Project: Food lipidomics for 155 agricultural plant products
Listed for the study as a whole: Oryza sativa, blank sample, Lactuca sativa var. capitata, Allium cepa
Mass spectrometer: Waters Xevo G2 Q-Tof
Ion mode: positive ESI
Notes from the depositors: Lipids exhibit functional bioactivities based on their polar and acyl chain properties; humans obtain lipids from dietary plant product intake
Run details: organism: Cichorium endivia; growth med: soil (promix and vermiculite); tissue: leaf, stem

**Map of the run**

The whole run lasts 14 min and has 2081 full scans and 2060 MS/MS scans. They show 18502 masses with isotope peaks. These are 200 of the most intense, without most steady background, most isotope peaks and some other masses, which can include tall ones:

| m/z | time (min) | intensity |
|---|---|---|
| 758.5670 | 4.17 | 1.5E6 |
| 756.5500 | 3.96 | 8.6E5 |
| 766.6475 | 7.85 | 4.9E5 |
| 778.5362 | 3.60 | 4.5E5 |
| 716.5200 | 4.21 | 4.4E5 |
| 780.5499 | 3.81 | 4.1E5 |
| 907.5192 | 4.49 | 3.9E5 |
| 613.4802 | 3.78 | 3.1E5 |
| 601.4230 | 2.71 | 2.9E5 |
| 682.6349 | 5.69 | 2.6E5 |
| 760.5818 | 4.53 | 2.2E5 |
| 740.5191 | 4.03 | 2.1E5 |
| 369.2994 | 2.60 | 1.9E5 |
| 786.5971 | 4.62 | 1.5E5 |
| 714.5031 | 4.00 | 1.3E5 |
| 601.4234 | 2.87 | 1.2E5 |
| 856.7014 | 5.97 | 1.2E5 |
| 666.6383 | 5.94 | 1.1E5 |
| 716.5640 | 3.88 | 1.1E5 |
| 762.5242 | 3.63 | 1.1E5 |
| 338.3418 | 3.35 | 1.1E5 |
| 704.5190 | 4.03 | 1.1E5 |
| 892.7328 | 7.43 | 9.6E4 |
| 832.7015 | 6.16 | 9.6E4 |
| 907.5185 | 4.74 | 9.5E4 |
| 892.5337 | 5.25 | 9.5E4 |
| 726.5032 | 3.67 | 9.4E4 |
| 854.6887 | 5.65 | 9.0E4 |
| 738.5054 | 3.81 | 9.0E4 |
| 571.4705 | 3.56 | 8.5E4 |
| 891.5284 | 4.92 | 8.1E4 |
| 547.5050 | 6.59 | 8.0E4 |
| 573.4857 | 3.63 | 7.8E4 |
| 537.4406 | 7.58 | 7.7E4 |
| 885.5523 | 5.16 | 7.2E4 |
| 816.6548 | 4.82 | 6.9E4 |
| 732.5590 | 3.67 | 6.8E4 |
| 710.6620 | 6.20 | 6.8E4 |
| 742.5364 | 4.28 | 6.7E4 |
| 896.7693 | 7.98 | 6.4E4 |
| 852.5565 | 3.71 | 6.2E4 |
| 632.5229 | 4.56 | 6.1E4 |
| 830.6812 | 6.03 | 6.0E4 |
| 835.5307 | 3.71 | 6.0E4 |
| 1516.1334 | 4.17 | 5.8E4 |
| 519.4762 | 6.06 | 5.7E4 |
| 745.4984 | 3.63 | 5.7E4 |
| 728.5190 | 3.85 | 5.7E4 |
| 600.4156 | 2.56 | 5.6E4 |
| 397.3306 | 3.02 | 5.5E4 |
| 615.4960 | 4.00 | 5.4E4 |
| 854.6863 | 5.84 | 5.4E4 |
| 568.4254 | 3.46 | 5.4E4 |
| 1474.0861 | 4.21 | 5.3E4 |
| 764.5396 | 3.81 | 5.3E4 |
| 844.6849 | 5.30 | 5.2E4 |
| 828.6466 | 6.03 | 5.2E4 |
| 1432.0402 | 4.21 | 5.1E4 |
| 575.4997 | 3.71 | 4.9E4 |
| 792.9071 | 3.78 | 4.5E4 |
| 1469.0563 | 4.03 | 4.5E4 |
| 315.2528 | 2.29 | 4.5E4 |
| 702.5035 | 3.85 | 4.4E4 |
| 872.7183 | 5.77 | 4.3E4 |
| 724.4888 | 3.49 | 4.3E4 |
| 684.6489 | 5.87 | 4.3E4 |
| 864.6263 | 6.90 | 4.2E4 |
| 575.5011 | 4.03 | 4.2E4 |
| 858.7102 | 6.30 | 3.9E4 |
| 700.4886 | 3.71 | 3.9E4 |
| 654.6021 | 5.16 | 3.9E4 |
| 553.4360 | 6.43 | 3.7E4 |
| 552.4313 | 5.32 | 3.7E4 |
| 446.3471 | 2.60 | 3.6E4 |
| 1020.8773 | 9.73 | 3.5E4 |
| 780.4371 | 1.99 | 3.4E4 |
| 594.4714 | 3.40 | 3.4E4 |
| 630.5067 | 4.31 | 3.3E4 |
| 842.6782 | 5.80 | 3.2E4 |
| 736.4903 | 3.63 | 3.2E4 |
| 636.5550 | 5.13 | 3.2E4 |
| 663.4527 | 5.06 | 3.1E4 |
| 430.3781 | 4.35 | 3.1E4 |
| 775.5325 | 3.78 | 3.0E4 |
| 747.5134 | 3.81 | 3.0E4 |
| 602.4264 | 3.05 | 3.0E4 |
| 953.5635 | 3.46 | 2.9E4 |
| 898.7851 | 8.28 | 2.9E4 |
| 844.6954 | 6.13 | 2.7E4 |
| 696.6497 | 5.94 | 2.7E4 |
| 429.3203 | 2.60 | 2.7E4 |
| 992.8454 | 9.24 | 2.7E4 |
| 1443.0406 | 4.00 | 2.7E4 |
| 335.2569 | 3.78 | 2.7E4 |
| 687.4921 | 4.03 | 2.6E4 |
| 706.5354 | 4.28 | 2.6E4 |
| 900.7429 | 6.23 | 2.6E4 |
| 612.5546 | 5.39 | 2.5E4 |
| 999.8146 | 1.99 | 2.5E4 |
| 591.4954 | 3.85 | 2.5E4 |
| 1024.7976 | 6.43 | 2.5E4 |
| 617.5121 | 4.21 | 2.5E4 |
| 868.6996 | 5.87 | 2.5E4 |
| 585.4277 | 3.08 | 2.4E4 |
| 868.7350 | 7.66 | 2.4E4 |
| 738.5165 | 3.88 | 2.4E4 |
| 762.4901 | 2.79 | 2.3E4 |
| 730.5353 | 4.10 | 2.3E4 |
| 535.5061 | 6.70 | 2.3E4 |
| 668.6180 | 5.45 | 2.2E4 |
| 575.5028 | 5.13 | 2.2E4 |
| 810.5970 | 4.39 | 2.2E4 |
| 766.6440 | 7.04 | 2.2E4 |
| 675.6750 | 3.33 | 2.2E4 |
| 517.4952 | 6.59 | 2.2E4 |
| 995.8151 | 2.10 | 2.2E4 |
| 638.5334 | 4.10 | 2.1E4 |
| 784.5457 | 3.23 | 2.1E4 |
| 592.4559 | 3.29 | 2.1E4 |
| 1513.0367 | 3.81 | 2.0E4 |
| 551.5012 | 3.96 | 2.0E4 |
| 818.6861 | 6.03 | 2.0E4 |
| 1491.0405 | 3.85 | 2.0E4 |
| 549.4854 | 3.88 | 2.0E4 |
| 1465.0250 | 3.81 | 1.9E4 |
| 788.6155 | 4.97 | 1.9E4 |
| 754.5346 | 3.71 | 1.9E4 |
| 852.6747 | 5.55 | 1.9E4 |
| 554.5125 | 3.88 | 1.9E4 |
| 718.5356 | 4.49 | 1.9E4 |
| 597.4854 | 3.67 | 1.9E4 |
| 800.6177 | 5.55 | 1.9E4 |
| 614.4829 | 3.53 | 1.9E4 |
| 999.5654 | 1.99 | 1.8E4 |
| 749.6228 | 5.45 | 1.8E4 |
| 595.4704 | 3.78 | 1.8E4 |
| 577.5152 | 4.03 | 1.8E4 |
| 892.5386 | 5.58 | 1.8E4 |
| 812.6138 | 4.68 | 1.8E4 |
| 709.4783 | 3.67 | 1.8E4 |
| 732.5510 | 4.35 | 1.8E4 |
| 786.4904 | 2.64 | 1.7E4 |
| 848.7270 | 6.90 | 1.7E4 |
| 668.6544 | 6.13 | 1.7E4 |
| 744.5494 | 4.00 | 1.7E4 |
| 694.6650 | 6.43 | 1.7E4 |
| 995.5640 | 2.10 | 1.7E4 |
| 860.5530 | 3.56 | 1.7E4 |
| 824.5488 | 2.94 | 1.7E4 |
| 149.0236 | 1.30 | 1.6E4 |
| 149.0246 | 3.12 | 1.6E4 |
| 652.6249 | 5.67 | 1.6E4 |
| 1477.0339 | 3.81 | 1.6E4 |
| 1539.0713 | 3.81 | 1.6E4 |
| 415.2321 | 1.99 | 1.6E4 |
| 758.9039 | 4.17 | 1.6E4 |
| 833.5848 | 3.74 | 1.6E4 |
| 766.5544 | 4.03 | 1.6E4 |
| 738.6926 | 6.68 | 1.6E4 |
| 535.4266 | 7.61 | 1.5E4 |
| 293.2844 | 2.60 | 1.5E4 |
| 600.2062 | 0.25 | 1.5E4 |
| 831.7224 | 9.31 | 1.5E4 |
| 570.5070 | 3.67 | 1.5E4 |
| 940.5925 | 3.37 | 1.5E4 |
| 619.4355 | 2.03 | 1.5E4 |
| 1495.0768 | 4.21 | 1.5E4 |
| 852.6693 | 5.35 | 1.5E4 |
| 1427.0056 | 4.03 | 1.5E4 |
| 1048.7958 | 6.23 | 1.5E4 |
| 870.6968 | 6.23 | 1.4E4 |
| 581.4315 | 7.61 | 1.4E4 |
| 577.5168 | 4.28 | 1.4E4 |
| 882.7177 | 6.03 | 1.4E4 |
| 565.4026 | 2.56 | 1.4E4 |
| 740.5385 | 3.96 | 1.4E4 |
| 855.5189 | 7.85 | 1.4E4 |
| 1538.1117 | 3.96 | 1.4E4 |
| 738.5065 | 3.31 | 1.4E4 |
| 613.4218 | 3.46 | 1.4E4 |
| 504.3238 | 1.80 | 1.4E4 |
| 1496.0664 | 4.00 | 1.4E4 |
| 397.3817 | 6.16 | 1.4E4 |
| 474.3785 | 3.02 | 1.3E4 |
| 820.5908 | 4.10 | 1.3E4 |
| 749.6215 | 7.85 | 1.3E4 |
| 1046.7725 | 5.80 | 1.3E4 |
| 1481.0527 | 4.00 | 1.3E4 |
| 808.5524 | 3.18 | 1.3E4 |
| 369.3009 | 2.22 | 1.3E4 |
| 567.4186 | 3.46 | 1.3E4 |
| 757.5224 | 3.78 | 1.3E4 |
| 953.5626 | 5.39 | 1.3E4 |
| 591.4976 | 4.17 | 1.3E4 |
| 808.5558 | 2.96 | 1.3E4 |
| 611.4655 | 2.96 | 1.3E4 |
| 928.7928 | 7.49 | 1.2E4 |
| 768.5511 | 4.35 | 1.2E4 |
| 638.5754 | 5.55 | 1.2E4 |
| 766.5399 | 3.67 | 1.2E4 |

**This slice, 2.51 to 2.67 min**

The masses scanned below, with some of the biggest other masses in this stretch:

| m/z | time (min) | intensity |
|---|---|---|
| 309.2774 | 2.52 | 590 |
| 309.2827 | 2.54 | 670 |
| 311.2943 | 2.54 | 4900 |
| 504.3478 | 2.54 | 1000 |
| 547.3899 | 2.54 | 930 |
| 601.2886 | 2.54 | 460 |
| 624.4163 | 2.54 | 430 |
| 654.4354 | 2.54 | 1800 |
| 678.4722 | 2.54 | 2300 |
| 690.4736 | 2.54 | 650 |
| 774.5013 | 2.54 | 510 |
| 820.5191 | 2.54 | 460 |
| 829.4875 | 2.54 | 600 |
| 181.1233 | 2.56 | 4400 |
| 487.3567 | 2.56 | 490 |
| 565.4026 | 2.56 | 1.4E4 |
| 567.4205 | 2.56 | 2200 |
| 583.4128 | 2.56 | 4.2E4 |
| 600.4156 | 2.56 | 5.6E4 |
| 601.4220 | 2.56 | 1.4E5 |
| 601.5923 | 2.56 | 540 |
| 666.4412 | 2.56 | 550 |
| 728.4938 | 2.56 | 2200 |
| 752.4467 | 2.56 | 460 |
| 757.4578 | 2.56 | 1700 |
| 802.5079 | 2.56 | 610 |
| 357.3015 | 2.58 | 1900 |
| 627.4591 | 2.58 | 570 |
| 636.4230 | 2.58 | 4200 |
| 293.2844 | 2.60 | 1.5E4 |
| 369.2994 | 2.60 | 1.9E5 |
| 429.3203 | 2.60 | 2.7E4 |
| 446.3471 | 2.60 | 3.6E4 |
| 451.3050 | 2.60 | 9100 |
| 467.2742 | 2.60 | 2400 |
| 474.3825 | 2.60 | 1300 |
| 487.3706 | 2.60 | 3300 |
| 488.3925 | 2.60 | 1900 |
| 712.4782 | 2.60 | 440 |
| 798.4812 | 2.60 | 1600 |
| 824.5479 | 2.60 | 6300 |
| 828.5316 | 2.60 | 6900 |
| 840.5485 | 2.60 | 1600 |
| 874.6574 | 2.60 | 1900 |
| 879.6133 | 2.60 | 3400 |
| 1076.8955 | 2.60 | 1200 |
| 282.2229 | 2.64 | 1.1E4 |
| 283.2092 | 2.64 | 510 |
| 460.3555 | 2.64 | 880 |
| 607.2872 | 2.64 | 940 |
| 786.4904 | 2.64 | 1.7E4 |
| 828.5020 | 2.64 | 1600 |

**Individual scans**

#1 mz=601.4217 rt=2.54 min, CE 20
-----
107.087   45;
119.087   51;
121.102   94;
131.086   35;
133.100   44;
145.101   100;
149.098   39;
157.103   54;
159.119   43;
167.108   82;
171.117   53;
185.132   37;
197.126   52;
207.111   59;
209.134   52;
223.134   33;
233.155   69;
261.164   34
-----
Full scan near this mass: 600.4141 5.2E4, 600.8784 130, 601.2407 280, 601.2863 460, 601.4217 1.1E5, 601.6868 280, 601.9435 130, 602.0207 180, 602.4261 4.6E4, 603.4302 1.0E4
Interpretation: The ion is C40H57O4+. (p = 1.00). Likely class: Prenol lipids.
Peaks: m/z 261.164 C20H21+; m/z 233.155 C15H21O2+; m/z 223.134 C13H19O3+; m/z 209.134 C16H17+; m/z 185.132 C14H17+; m/z 171.117 C13H15+; m/z 167.108 C10H15O2+; m/z 159.119 C12H15+; m/z 145.101 C11H13+; m/z 133.100 C10H13+; m/z 131.086 C10H11+; m/z 121.102 C9H13+; m/z 119.087 C9H11+; m/z 107.087 C8H11+

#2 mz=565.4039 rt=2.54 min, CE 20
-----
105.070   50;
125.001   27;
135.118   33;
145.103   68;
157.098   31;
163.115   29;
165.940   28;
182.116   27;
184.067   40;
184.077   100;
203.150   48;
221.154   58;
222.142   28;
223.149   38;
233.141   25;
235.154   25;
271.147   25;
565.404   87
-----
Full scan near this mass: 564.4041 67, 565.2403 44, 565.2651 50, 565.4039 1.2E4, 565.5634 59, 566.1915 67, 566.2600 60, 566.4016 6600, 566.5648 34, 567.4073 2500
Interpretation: Fragments with one fitting formula: 135.118 C10H15+, 105.070 C8H9+.

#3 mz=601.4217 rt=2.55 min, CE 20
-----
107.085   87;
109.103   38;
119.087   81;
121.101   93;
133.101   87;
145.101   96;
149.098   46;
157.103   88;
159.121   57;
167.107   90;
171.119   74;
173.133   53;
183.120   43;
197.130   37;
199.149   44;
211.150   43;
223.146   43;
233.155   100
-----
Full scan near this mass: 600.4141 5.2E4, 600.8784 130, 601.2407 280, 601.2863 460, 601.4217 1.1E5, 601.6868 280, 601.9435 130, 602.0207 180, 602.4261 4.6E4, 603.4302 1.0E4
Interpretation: The ion is C40H57O4+. (p = 1.00). Likely class: Prenol lipids.
Peaks: m/z 233.155 C15H21O2+; m/z 223.146 C17H19+; m/z 211.150 C16H19+; m/z 199.149 C15H19+; m/z 173.133 C13H17+; m/z 167.107 C10H15O2+; m/z 157.103 C12H13+; m/z 149.098 C10H13O+; m/z 145.101 C11H13+; m/z 133.101 C10H13+; m/z 121.101 C9H13+; m/z 119.087 C9H11+; m/z 109.103 C8H13+; m/z 107.085 C8H11+

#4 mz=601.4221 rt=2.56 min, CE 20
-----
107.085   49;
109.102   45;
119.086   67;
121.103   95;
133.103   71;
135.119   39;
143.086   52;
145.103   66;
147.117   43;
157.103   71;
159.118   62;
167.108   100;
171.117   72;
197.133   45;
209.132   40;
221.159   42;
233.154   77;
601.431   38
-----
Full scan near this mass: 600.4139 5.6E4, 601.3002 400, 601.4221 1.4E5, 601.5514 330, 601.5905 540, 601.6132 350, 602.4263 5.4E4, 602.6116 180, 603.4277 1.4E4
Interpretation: Ion formula probably C40H57O4+. (p = 0.88).
Peaks: m/z 601.431 C40H57O4+ precursor; m/z 233.154 C15H21O2+; m/z 209.132 C16H17+; m/z 197.133 C15H17+; m/z 171.117 C13H15+; m/z 167.108 C10H15O2+; m/z 159.118 C12H15+; m/z 147.117 C11H15+; m/z 143.086 C11H11+; m/z 133.103 C10H13+; m/z 121.103 C9H13+; m/z 119.086 C9H11+; m/z 109.102 C8H13+; m/z 107.085 C8H11+

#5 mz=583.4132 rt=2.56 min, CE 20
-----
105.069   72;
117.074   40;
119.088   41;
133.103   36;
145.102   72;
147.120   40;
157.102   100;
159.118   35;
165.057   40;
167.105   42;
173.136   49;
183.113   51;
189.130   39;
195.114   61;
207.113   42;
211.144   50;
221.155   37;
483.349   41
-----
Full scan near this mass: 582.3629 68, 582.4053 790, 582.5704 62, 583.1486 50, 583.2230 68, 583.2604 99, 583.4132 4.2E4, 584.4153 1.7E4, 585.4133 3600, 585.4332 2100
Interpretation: Ion formula probably C40H55O3+. Much of the strong signal is not assigned to this ion.

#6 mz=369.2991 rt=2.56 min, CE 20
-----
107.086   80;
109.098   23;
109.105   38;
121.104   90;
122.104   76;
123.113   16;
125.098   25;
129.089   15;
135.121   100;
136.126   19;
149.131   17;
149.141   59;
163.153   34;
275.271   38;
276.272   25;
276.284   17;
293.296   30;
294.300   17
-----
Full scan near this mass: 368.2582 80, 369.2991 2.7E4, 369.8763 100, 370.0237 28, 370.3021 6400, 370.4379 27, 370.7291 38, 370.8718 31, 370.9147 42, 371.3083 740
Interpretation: Ion formula probably C22H41O4+. This scan alone may not settle the call. Much of the strong signal is not assigned to this ion.

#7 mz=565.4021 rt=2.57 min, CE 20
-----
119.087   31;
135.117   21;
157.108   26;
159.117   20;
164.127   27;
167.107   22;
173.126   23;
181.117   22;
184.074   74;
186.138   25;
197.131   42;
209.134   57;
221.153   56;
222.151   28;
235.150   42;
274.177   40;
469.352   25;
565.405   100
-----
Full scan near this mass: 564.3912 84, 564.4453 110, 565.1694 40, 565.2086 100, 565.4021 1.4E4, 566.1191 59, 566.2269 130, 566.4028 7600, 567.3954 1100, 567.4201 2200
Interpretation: Fragments with one fitting formula: 164.127 C7H18NO3+.

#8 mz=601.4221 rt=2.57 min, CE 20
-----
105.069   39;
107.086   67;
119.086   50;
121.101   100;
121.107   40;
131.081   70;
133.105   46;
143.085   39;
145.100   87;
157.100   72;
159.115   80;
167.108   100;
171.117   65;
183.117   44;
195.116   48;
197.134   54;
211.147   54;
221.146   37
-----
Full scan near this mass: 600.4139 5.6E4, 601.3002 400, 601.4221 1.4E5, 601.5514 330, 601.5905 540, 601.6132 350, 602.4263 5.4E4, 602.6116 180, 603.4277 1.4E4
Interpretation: The ion is C40H57O4+. (p = 1.00).
Peaks: m/z 211.147 C16H19+; m/z 197.134 C15H17+; m/z 195.116 C15H15+; m/z 183.117 C14H15+; m/z 171.117 C13H15+; m/z 167.108 C10H15O2+; m/z 157.100 C12H13+; m/z 145.100 C11H13+; m/z 143.085 C11H11+; m/z 121.101 C9H13+; m/z 119.086 C9H11+; m/z 107.086 C8H11+; m/z 105.069 C8H9+

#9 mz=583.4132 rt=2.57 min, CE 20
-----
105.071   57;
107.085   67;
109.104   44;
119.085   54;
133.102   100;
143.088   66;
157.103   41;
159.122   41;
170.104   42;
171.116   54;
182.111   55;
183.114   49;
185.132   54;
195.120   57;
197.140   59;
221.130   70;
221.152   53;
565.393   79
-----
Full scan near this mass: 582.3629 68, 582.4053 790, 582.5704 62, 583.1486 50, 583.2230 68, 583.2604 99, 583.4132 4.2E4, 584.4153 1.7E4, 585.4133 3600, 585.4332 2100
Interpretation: Ion formula probably C40H55O3+.

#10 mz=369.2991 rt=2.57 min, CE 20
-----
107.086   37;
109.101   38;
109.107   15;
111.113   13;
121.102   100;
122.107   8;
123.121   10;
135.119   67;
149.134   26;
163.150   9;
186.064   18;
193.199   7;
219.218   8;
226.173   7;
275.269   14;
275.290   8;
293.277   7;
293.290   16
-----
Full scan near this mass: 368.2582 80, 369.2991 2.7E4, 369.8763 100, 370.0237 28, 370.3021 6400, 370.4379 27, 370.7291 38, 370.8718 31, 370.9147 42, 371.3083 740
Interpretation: Ion formula probably C22H41O4+. (p = 0.90).
Peaks: m/z 149.134 C11H17+; m/z 121.102 C9H13+; m/z 109.101 C8H13+; m/z 107.086 C8H11+

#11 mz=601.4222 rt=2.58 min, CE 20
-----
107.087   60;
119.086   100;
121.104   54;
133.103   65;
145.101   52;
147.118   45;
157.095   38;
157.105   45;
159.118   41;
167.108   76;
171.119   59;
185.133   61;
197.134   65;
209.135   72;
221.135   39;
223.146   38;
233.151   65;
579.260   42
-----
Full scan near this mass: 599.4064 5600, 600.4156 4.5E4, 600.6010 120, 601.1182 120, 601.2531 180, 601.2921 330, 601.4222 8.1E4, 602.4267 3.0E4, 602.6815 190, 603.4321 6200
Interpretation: The ion is C40H57O4+. (p = 1.00).
Peaks: m/z 233.151 C15H21O2+; m/z 223.146 C17H19+; m/z 221.135 C17H17+; m/z 197.134 C15H17+; m/z 185.133 C14H17+; m/z 171.119 C13H15+; m/z 167.108 C10H15O2+; m/z 159.118 C12H15+; m/z 147.118 C11H15+; m/z 145.101 C11H13+; m/z 133.103 C10H13+; m/z 119.086 C9H11+

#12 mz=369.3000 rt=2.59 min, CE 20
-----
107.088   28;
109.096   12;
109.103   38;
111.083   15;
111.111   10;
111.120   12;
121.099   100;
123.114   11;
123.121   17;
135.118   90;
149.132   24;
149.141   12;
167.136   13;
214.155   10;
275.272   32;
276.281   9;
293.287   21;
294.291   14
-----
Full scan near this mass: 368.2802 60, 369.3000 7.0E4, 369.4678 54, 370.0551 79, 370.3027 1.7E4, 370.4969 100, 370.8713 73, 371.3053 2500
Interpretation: Ion formula probably C22H41O4+. (p = 0.58).
Peaks: m/z 293.287 C20H37O+ loss of C2H4O3; m/z 275.272 C20H35+ loss of C2H6O4; m/z 149.132 C11H17+; m/z 135.118 C10H15+; m/z 121.099 C9H13+

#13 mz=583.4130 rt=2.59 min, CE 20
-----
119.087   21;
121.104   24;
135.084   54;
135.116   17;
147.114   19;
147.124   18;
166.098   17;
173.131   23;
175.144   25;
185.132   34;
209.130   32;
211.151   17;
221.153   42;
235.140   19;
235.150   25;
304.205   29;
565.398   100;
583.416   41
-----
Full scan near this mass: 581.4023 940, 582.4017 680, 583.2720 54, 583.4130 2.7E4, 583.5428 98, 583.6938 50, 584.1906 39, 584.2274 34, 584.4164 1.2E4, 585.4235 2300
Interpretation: Ion formula probably C40H55O3+. This scan alone may not settle the call. (p = 0.84).
Chance of each structure: violaxanthin, CC(C=CC=C(C)C=CC12OC1(C)CC(O)CC2(C)C)=CC=CC=C(C)C=CC=C(C)C=CC12OC1(C)CC(O)CC2(C)C as [M+H-H2O]+: 0.08; Adonixanthin, CC(C=CC=C(C)C=CC1=C(C)CC(O)CC1(C)C)=CC=CC=C(C)C=CC=C(C)C=CC1=C(C)C(=O)C(O)CC1(C)C as [M+H]+: 0.05; something else: 0.87
Peaks: m/z 583.416 C40H55O3+ precursor; m/z 565.398 C40H53O2+ loss of H2O; m/z 235.150 C18H19+; m/z 221.153 C14H21O2+; m/z 185.132 C14H17+; m/z 173.131 C13H17+; m/z 135.116 C10H15+; m/z 119.087 C9H11+

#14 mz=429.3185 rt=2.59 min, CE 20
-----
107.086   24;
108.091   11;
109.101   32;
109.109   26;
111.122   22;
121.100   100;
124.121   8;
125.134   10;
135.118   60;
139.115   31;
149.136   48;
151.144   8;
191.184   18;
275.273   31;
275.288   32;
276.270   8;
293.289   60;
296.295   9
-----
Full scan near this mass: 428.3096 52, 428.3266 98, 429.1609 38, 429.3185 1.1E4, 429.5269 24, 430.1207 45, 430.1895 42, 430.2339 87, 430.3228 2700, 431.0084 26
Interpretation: Ion formula probably C27H42NO3+. The selected precursor is its M+1 isotope peak.

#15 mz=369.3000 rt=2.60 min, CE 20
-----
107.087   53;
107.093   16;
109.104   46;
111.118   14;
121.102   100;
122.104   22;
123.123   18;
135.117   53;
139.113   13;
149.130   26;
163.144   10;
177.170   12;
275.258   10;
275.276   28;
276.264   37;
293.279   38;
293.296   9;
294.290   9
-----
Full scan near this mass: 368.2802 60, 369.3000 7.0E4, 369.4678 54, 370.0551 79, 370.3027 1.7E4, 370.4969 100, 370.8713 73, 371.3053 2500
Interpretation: Ion formula probably C22H41O4+. (p = 0.63).
Peaks: m/z 275.276 C20H35+ loss of C2H6O4; m/z 275.258 C16H35O3+ loss of C6H6O; m/z 139.113 C9H15O+; m/z 135.117 C10H15+; m/z 121.102 C9H13+; m/z 111.118 C8H15+; m/z 107.087 C8H11+

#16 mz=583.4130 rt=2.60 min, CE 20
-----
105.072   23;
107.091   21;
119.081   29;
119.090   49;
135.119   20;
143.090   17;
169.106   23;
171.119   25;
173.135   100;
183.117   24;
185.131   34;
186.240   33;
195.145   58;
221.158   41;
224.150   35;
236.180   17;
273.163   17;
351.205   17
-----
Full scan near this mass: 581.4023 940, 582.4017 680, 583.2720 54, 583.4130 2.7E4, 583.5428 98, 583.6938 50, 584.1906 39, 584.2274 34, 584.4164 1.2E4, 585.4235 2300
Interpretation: Ion formula probably C40H55O3+. Much of the strong signal is not assigned to this ion.

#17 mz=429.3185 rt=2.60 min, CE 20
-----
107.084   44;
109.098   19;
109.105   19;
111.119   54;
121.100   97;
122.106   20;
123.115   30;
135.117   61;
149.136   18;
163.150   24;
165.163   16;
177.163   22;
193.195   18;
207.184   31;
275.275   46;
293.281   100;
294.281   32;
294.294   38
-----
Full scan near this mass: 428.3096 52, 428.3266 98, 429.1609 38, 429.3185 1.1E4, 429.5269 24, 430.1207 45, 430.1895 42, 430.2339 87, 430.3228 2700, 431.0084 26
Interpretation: Ion formula probably C27H42NO3+. The selected precursor is its M+1 isotope peak. (p = 0.58)

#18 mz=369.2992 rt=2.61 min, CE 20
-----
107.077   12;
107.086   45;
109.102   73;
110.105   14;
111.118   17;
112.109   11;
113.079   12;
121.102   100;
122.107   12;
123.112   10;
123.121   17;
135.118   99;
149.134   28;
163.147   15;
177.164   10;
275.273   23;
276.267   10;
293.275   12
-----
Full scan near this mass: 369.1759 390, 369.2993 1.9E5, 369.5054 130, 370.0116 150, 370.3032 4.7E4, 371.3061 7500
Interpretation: Ion formula probably C22H41O4+. (p = 0.58).
Peaks: m/z 275.273 C20H35+ loss of C2H6O4; m/z 177.164 C13H21+; m/z 163.147 C12H19+; m/z 149.134 C11H17+; m/z 135.118 C10H15+; m/z 121.102 C9H13+; m/z 111.118 C8H15+; m/z 109.102 C8H13+; m/z 107.086 C8H11+

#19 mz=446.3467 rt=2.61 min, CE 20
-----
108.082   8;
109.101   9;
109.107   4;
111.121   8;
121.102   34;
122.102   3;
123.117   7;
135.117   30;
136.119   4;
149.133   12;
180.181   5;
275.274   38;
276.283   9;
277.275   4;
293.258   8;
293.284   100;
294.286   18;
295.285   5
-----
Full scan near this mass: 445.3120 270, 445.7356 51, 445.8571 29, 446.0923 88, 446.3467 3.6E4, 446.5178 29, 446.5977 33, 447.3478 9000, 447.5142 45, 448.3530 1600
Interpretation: Fragments with one fitting formula: 149.133 C11H17+, 123.117 C9H15+, 121.102 C9H13+, 108.082 C7H10N+.

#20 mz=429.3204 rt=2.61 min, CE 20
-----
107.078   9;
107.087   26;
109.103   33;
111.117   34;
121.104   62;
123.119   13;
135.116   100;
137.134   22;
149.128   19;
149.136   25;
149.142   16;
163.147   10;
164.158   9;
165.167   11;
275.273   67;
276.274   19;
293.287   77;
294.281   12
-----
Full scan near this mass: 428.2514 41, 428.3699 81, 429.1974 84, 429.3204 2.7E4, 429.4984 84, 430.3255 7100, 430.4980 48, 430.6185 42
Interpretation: Fragments with one fitting formula: 111.117 C8H15+, 109.103 C8H13+, 107.087 C8H11+. Candidate ion formulas, none certain: C25H41N4O2+, score 0.09.

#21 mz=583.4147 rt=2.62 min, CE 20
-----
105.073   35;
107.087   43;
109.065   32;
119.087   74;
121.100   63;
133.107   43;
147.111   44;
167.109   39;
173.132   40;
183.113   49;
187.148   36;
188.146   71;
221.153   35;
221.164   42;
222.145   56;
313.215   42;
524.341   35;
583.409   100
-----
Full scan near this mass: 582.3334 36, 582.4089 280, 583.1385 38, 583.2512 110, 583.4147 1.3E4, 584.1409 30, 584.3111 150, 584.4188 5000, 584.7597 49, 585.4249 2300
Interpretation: Ion formula probably C40H55O3+. This scan alone may not settle the call. Much of the strong signal is not assigned to this ion.

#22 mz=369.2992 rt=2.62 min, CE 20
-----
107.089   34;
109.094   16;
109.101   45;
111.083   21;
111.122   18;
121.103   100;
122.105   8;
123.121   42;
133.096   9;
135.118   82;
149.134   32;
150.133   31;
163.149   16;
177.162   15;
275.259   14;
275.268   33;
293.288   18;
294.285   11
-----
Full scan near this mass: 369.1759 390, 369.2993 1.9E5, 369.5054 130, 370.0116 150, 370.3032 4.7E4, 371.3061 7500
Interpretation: Ion formula probably C22H41O4+. (p = 0.58).
Peaks: m/z 275.259 C16H35O3+ loss of C6H6O; m/z 177.162 C13H21+; m/z 163.149 C12H19+; m/z 149.134 C11H17+; m/z 135.118 C10H15+; m/z 121.103 C9H13+; m/z 109.101 C8H13+

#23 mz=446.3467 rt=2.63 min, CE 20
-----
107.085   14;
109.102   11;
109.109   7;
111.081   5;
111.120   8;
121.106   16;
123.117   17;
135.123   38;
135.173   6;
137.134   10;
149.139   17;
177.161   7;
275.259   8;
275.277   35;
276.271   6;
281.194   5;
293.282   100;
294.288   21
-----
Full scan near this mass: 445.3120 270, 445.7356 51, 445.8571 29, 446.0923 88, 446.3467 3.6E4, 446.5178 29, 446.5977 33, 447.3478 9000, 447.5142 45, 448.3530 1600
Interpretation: Ion formula probably C24H48NO6+. (p = 0.68).
Chance of each structure for C24H44O6 [M+NH4]+: Sorbitan monooleate, CCCCCCCCC=CCCCCCCCC(=O)OCC(O)C1OCC(O)C1O: 0.10; something else: 0.90
Peaks: m/z 293.282 C20H37O+; m/z 281.194 C13H29O6+; m/z 275.259 C16H35O3+; m/z 137.134 C10H17+; m/z 123.117 C9H15+; m/z 111.081 C7H11O+; m/z 109.102 C8H13+; m/z 107.085 C8H11+

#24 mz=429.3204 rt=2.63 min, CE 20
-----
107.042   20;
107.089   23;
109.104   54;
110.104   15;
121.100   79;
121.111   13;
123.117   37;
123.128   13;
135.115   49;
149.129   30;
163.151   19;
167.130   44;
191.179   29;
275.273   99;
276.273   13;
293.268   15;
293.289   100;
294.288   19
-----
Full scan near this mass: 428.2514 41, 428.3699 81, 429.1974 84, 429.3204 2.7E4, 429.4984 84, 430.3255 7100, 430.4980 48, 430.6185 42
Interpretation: Elutes with scan 23, and together they fit one molecule, C24H44O6, as [M+NH4]+ there and [M+H]+ here. That would make the ion C24H45O6+.

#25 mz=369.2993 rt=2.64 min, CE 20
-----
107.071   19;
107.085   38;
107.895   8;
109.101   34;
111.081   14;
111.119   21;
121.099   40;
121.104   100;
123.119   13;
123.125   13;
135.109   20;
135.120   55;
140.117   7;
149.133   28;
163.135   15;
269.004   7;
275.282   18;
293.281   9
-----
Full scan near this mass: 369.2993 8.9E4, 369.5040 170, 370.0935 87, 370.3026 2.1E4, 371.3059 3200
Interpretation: Ion formula probably C22H41O4+. This scan alone may not settle the call. Much of the strong signal is not assigned to this ion.

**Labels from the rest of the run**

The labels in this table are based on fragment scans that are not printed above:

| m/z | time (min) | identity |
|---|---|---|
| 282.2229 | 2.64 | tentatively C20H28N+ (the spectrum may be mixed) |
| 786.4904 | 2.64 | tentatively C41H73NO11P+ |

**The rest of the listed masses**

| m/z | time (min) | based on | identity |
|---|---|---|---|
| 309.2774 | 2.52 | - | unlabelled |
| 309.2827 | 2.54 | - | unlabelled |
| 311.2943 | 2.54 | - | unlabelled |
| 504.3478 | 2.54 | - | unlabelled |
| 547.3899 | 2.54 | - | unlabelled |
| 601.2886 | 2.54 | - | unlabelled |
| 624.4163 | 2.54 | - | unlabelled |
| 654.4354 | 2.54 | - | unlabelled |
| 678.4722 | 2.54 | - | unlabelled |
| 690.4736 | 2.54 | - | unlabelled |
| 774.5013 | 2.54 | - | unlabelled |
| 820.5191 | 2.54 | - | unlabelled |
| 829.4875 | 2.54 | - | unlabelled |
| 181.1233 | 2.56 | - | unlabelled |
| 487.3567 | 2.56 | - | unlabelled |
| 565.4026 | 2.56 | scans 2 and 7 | unlabelled |
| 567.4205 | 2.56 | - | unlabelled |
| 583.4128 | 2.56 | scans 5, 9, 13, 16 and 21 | tentatively C40H55O3+ (the spectrum may be mixed) |
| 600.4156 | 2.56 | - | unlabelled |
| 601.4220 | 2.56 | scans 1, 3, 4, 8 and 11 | C40H57O4+ |
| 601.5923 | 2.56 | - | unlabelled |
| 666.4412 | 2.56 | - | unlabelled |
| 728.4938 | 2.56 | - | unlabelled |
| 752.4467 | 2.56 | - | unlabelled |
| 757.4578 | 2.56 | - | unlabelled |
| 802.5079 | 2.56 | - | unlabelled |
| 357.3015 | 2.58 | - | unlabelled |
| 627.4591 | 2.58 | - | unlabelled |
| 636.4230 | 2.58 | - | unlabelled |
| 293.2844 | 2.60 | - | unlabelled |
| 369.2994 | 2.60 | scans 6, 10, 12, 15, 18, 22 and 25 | tentatively C22H41O4+ (the spectrum may be mixed) |
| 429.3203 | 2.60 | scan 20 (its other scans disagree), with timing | probably [M+H]+ of the molecule that gives 446.3471 (tentatively C24H44O6) |
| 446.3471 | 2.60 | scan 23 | tentatively C24H48NO6+, which with 429.3203, 451.3050, 467.2742, 879.6133 and 874.6574 fits [M+NH4]+ of C24H44O6 |
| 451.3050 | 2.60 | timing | probably [M+Na]+ of the molecule that gives 446.3471 (tentatively C24H44O6) |
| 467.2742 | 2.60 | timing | probably [M+K]+ of the molecule that gives 446.3471 (tentatively C24H44O6) |
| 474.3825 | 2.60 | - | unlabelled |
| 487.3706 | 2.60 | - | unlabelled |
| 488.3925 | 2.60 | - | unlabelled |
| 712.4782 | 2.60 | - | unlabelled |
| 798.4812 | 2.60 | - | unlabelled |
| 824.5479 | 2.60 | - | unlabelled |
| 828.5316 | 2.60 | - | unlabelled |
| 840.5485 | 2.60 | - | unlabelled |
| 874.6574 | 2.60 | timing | probably [2M+NH4]+ of the molecule that gives 446.3471 (tentatively C24H44O6) |
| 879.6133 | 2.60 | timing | probably [2M+Na]+ of the molecule that gives 446.3471 (tentatively C24H44O6) |
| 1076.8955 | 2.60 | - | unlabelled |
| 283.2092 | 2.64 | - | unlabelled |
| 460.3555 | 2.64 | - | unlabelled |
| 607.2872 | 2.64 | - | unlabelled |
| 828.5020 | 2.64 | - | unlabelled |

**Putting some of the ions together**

- At 2.60 min, 6 masses probably come from one molecule, C24H44O6: 446.3471 [M+NH4]+, 429.3203 [M+H]+, 451.3050 [M+Na]+, 467.2742 [M+K]+, 879.6133 [2M+Na]+ and 874.6574 [2M+NH4]+.